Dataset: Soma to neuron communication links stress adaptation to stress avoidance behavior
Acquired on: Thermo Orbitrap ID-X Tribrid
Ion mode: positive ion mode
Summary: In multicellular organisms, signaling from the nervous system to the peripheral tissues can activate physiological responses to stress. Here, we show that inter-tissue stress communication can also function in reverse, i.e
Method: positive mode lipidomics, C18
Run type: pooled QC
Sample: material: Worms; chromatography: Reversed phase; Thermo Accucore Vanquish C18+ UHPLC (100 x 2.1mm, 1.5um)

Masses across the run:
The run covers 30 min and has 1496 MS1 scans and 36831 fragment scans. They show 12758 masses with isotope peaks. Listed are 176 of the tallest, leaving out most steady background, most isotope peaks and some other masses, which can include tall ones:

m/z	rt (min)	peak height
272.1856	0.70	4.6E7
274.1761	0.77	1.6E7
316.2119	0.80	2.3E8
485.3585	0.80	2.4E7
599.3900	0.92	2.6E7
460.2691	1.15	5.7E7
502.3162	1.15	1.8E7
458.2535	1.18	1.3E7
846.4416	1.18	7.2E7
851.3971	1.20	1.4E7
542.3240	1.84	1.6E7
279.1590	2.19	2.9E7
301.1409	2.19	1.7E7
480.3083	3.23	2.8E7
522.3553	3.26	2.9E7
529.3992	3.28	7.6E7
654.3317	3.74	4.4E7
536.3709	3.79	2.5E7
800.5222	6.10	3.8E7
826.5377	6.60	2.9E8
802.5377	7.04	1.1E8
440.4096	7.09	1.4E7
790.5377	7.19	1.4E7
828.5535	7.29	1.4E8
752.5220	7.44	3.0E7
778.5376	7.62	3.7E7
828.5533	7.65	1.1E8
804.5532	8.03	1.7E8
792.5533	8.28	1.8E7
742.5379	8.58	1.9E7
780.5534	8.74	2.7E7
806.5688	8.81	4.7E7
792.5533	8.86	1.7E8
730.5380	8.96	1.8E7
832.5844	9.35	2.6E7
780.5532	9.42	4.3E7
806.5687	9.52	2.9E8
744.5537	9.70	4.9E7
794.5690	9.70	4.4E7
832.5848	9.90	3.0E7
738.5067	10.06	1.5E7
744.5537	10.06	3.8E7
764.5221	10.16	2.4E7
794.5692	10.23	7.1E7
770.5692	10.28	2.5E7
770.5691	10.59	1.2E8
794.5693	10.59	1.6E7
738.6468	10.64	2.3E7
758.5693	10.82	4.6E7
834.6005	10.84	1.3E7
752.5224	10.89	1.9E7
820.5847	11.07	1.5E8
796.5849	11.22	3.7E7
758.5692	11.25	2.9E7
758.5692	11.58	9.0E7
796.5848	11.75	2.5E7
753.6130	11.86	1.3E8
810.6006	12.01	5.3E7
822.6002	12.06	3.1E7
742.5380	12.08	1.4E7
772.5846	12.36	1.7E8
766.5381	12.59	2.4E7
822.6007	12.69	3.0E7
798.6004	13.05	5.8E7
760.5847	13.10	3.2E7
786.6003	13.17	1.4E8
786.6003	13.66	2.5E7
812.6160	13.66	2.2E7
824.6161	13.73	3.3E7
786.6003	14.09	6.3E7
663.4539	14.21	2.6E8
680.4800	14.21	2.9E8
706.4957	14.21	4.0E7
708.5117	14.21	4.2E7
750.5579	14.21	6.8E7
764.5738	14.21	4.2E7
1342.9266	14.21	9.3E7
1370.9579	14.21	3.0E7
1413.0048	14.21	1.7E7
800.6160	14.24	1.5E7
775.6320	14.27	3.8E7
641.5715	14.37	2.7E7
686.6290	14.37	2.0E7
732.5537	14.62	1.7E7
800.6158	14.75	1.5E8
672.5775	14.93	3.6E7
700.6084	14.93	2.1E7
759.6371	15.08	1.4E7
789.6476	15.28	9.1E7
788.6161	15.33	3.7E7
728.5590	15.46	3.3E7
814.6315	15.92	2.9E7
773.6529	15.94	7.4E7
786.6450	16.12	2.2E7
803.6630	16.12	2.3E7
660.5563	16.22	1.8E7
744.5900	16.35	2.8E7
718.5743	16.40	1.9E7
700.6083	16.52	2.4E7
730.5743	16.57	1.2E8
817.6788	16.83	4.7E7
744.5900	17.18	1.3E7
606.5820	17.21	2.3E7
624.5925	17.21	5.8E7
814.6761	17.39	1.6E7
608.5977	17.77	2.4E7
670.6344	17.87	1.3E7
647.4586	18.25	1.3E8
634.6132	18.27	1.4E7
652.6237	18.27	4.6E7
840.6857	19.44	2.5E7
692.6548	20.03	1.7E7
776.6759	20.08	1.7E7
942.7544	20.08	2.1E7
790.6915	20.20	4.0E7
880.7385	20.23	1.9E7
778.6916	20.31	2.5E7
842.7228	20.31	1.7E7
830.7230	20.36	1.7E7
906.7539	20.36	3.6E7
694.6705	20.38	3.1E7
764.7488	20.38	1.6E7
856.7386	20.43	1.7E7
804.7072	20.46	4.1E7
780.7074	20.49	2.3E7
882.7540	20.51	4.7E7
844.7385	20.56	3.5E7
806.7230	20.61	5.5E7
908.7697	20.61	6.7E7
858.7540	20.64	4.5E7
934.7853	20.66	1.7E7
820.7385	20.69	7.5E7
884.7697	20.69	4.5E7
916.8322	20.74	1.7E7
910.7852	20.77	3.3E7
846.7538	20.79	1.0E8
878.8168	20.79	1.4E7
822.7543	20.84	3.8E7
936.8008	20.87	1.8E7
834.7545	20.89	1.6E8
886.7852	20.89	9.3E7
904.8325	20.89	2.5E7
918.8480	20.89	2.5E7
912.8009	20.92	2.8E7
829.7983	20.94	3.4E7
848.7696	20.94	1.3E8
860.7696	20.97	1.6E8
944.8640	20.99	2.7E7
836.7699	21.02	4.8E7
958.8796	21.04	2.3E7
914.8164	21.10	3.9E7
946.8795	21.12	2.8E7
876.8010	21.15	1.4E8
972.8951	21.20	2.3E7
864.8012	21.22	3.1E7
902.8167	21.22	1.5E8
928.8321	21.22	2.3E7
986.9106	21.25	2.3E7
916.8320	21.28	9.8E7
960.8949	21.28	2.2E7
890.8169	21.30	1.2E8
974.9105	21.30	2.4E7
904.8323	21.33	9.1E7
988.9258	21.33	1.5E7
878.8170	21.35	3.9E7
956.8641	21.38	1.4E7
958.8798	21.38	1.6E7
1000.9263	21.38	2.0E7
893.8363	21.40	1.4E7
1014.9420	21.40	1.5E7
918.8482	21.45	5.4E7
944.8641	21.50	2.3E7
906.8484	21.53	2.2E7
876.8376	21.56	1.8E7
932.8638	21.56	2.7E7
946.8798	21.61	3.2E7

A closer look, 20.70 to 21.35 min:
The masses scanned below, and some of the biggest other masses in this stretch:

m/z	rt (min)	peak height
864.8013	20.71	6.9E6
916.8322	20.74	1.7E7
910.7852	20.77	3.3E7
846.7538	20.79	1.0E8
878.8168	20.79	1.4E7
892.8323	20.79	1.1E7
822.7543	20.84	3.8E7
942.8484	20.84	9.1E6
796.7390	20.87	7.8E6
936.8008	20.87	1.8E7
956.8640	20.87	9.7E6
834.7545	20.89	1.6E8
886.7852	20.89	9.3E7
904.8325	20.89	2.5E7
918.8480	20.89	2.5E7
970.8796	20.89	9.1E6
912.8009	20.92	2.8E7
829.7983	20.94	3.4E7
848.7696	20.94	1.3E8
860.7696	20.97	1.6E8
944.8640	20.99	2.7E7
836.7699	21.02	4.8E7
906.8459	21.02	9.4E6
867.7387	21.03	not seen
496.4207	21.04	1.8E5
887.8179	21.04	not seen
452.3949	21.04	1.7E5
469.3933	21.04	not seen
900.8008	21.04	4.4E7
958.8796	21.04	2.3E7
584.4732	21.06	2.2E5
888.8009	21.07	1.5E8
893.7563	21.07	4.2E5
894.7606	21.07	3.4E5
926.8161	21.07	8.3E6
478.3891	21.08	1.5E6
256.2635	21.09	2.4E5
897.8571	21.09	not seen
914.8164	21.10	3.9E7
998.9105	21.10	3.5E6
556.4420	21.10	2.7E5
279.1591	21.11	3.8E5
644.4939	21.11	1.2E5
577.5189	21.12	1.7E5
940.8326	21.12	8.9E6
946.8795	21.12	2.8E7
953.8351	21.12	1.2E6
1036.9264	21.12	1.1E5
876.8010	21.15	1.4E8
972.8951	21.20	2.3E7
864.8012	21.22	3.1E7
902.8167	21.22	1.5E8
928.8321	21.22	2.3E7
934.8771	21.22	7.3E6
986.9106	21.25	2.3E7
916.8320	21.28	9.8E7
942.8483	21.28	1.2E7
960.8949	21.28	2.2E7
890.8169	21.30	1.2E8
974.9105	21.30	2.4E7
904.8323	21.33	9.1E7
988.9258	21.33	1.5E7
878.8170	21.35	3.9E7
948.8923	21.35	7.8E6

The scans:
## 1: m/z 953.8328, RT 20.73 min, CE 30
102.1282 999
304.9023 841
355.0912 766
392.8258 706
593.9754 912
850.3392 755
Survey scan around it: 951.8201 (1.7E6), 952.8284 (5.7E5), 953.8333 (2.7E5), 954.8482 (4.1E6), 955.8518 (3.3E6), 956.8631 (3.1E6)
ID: Ion formula probably C61H110NO6+. What was isolated is the M+1 isotope of that ion.

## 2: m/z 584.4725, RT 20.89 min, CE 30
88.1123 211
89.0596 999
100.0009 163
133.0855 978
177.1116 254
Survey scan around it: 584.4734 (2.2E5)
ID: Fragments: 133.0855 C6H13O3+, 89.0596 C4H9O2+. Ion formula probably C30H66NO9+. (p = 0.72)

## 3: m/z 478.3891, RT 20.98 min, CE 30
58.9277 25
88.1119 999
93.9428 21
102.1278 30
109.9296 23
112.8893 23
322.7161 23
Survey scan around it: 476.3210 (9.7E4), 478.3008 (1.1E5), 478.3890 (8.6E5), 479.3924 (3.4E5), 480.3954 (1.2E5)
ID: Ion formula probably C29H52NO4+. (p = 0.81)

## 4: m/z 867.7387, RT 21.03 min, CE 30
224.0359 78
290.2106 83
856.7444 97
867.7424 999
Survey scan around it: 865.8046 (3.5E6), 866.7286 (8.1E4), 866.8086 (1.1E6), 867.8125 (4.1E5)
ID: Ion formula probably C54H100NaO6+. This scan alone may not settle the call.

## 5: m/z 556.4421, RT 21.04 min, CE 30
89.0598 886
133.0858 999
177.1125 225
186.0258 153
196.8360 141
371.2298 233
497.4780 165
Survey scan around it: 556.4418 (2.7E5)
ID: Fragment formulas: 133.0858 C6H13O3+, 89.0598 C4H9O2+. [M+NH4]+ of C28H58O9; probably Octaethylene glycol monododecyl ether, CCCCCCCCCCCCOCCOCCOCCOCCOCCOCCOCCOCCO or a near isomer. (p = 0.74) Likely class: Organooxygen compounds.

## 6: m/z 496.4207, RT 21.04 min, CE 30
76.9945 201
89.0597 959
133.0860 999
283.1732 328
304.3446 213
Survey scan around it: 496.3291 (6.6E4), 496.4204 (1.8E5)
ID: C26H58NO7+; most likely C26H54O7 as [M+NH4]+. No structure assigned. (p = 0.71).
Structure candidates for C26H54O7 [M+NH4]+, most likely first: 3,6,9,12,15,18-Hexaoxadotriacontan-1-ol, CCCCCCCCCCCCCCOCCOCCOCCOCCOCCOCCO (0.18); something else (0.82)

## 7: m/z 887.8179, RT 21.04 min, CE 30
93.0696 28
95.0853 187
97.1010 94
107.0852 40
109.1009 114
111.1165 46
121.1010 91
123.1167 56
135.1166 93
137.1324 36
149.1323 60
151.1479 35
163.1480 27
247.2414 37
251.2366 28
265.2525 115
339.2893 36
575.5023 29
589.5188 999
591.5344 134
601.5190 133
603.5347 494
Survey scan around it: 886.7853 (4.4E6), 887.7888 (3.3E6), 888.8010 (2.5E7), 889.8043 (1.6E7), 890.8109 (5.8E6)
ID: Ion formula probably C56H107N2O5+. (p = 0.81)

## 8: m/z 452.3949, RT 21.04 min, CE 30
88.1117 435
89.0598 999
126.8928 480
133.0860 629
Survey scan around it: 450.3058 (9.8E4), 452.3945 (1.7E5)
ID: Ion formula probably C24H54NO6+. (p = 0.78) Likely class: Organooxygen compounds. This scan alone may not settle the call.

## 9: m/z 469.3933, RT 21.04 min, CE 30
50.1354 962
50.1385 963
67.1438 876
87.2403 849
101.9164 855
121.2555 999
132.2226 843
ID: Ion formula probably C24H54NO7+. What was isolated is the M+1 isotope of that ion.

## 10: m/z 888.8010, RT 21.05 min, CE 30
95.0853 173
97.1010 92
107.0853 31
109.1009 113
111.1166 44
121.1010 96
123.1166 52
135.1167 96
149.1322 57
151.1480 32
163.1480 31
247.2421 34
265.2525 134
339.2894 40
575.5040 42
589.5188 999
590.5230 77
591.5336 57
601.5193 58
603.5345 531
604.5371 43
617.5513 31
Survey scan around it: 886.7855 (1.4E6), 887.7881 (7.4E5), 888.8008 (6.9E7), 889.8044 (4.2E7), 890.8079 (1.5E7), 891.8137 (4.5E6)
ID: Level 3: TG 53:3 | C56H102O6 | [M+NH4]+.

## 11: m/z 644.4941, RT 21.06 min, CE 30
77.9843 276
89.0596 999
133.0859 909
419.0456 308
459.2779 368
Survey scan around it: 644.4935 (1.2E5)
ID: Peaks explained: 133.0859 C6H13O3+, 89.0596 C4H9O2+. [M+NH4]+ of C32H66O11; a weak lead is CCCCCCCCCCCCOCCOCCOCCOCCOCCOCCOCCOCCOCCOCCO or something close to it. (p = 0.52) Likely class: Organooxygen compounds.

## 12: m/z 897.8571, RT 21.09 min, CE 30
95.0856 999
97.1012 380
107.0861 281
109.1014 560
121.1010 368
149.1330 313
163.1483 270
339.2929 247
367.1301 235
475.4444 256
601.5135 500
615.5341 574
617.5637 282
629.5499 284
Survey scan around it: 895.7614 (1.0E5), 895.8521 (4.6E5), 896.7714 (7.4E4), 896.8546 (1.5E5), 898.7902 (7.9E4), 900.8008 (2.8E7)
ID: By mass alone: 163.1483 C12H19+, 121.1010 C9H13+, 109.1014 C8H13+, 97.1012 C7H13+, 95.0856 C7H11+.

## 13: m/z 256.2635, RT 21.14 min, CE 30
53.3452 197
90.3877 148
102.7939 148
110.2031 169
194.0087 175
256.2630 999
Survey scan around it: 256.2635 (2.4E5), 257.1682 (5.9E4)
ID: Ion formula probably C16H34NO+. May be an in-source fragment.

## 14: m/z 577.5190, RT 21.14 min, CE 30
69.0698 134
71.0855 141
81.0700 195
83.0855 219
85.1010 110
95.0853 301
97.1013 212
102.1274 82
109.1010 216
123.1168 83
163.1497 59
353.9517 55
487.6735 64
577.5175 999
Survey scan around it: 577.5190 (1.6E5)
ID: Fragment formulas: 109.1010 C8H13+, 97.1013 C7H13+, 95.0853 C7H11+, 83.0855 C6H11+. Ion formula C37H69O4+; adduct and structure open. (p = 0.99) Likely class: Glycerolipids.

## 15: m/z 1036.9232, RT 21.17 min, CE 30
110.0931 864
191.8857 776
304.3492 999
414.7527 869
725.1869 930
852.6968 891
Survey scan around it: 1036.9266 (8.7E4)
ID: Ion formula probably C65H123NNaO6+. This ion alone may not settle the call. Much of the strong signal is not assigned to this ion.

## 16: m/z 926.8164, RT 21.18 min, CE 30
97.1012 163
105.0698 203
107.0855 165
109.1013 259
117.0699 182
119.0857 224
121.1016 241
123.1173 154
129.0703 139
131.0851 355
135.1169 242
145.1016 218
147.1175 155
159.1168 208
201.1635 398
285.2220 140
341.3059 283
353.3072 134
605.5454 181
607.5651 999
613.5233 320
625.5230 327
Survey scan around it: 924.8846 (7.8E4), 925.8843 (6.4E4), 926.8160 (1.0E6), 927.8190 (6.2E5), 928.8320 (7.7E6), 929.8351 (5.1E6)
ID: C59H108NO6+; most likely C59H104O6 as [M+NH4]+. No structure assigned. (p = 0.96) Likely class: Glycerolipids.

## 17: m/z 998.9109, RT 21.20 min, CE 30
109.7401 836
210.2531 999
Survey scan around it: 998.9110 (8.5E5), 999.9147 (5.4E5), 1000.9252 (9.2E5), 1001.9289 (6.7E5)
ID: Ion formula probably C64H120NO6+. This scan alone may not settle the call. Much of the strong signal is not assigned to this ion.

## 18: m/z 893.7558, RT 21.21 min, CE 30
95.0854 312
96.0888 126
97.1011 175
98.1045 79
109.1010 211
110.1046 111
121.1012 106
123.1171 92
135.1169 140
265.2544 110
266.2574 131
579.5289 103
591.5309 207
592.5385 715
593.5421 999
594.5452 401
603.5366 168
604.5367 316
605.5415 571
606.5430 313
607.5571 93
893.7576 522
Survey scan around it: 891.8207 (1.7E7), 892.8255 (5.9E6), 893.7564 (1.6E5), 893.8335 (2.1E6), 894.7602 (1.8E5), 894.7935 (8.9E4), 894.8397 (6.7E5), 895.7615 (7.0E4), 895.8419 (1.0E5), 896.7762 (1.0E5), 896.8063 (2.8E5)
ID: Elutes with scan 10, and the two masses fit one molecule, C56H102O6, as [M+NH4]+ there and [M+Na]+ here. So this ion is probably C56H102NaO6+.

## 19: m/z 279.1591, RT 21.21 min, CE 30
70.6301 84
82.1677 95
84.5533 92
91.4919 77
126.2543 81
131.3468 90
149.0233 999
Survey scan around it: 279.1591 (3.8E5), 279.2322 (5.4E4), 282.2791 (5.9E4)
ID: [M+H]+ of C16H22O4; a weak lead is Dibutyl phthalate, CCCCOC(=O)c1ccccc1C(=O)OCCCC or something close to it. (p = 0.50). Likely class: Benzene and substituted derivatives. This scan alone may not settle the call.
Structure candidates for C16H22O4 [M+H]+, most likely first: Dibutyl phthalate, CCCCOC(=O)c1ccccc1C(=O)OCCCC (0.29); Diisobutyl phthalate, CC(C)COC(=O)c1ccccc1C(=O)OCC(C)C (0.09); Octyl hydrogen phthalate, CCCCCCCCOC(=O)c1ccccc1C(=O)O (0.06); something else (0.56)

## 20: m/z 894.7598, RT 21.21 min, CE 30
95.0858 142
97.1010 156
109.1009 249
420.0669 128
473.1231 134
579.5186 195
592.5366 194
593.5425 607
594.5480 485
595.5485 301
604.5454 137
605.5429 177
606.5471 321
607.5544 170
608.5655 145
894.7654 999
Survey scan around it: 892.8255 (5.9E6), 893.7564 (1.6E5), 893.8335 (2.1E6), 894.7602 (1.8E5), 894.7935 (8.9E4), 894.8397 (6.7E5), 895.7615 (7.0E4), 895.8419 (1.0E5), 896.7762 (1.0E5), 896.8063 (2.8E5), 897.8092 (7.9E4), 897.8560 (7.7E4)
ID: Ion formula probably C56H102NaO6+. What was isolated is the M+1 isotope of that ion. The spectrum may be mixed.

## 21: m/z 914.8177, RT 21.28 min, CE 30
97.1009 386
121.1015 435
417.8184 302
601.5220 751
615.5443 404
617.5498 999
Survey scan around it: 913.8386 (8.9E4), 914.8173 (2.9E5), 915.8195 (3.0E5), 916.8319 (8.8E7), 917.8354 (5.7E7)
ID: Assigned product ions: 617.5498 C40H73O4+, 121.1015 C9H13+, 97.1009 C7H13+. C58H108NO6+; most likely C58H104O6 as [M+NH4]+. No structure assigned. (p = 0.96)

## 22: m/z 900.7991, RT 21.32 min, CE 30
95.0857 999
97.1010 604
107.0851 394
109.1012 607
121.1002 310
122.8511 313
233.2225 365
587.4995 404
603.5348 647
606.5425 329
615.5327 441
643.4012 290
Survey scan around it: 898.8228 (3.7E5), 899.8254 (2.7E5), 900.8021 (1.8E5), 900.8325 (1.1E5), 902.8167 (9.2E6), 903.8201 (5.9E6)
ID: Ion formula C55H107NNaO6+; adduct and structure open. This ion alone may not settle the call. (p = 0.97)

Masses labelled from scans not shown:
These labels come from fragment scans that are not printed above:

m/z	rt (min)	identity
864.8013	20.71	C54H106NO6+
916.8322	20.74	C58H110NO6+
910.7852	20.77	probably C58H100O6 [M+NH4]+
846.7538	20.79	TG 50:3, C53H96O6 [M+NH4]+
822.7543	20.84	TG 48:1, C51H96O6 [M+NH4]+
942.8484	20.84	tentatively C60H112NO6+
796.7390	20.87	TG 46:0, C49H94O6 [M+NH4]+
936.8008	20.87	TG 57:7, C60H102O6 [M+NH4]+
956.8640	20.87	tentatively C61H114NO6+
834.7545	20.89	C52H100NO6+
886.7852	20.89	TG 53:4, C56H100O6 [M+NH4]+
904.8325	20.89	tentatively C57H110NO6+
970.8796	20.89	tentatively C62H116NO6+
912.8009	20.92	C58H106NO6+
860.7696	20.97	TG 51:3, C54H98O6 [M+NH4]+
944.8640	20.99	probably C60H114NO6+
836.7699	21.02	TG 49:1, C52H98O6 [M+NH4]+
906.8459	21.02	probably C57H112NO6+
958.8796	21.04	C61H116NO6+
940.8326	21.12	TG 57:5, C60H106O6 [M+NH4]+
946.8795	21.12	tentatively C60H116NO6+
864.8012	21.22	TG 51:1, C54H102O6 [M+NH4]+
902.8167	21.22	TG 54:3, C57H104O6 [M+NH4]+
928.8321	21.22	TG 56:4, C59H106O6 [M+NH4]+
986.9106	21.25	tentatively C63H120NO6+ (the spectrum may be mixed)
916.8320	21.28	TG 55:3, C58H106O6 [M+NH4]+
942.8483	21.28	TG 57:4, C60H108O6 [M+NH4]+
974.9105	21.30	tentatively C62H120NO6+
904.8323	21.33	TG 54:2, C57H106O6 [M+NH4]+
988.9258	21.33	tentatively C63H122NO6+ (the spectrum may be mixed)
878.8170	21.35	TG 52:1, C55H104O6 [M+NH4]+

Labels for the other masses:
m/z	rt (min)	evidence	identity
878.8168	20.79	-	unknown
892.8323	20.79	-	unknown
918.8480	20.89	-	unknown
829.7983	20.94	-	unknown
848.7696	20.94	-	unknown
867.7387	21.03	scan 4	tentatively C54H100NaO6+ (not in the survey scan, so doubtful)
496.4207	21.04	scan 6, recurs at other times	probably C26H54O7 [M+NH4]+ (perhaps background, or a peak's tail)
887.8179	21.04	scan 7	tentatively C56H107N2O5+ (not in the survey scan, so doubtful)
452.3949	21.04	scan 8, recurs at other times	tentatively C24H54NO6+ (perhaps background, or a peak's tail)
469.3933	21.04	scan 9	perhaps an isotope peak of C24H54NO7+ (not in the survey scan, so doubtful)
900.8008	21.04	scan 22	probably C55H107NNaO6+
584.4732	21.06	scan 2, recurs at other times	tentatively C30H66NO9+ (perhaps background, or a peak's tail)
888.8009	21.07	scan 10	TG 53:3, C56H102O6 [M+NH4]+
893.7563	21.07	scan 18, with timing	probably [M+Na]+ of the molecule that gives 888.8009 (TG 53:3)
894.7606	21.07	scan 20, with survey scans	probably an isotope peak of 893.7563
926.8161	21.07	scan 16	probably C59H104O6 [M+NH4]+
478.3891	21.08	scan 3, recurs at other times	tentatively C29H52NO4+ (perhaps background, or a peak's tail)
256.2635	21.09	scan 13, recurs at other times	tentatively C16H34NO+ (perhaps background, or a peak's tail)
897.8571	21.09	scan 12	unknown
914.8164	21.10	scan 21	probably C58H104O6 [M+NH4]+
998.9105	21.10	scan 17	tentatively C64H120NO6+ (the spectrum may be mixed)
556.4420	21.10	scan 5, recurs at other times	likely Octaethylene glycol monododecyl ether or an isomer, C28H58O9 [M+NH4]+, usually a lab contaminant (perhaps background, or a peak's tail)
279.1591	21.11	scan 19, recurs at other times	tentatively Dibutyl phthalate or an isomer, C16H22O4 [M+H]+, usually a lab contaminant (perhaps background, or a peak's tail)
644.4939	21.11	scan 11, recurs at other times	tentatively CCCCCCCCCCCCOCCOCCOCCOCCOCCOCCOCCOCCOCCOCCO or an isomer, C32H66O11 [M+NH4]+, usually a lab contaminant (perhaps background, or a peak's tail)
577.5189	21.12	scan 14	C37H69O4+
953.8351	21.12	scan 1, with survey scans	probably an isotope peak of 952.8311
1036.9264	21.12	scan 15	tentatively C65H123NNaO6+ (the spectrum may be mixed)
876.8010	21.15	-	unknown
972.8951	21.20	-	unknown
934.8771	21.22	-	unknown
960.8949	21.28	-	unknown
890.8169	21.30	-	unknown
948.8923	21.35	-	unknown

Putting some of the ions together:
- At 21.07 min, 2 masses probably come from one molecule, TG 53:3 (C56H102O6): 888.8009 [M+NH4]+ and 893.7563 [M+Na]+.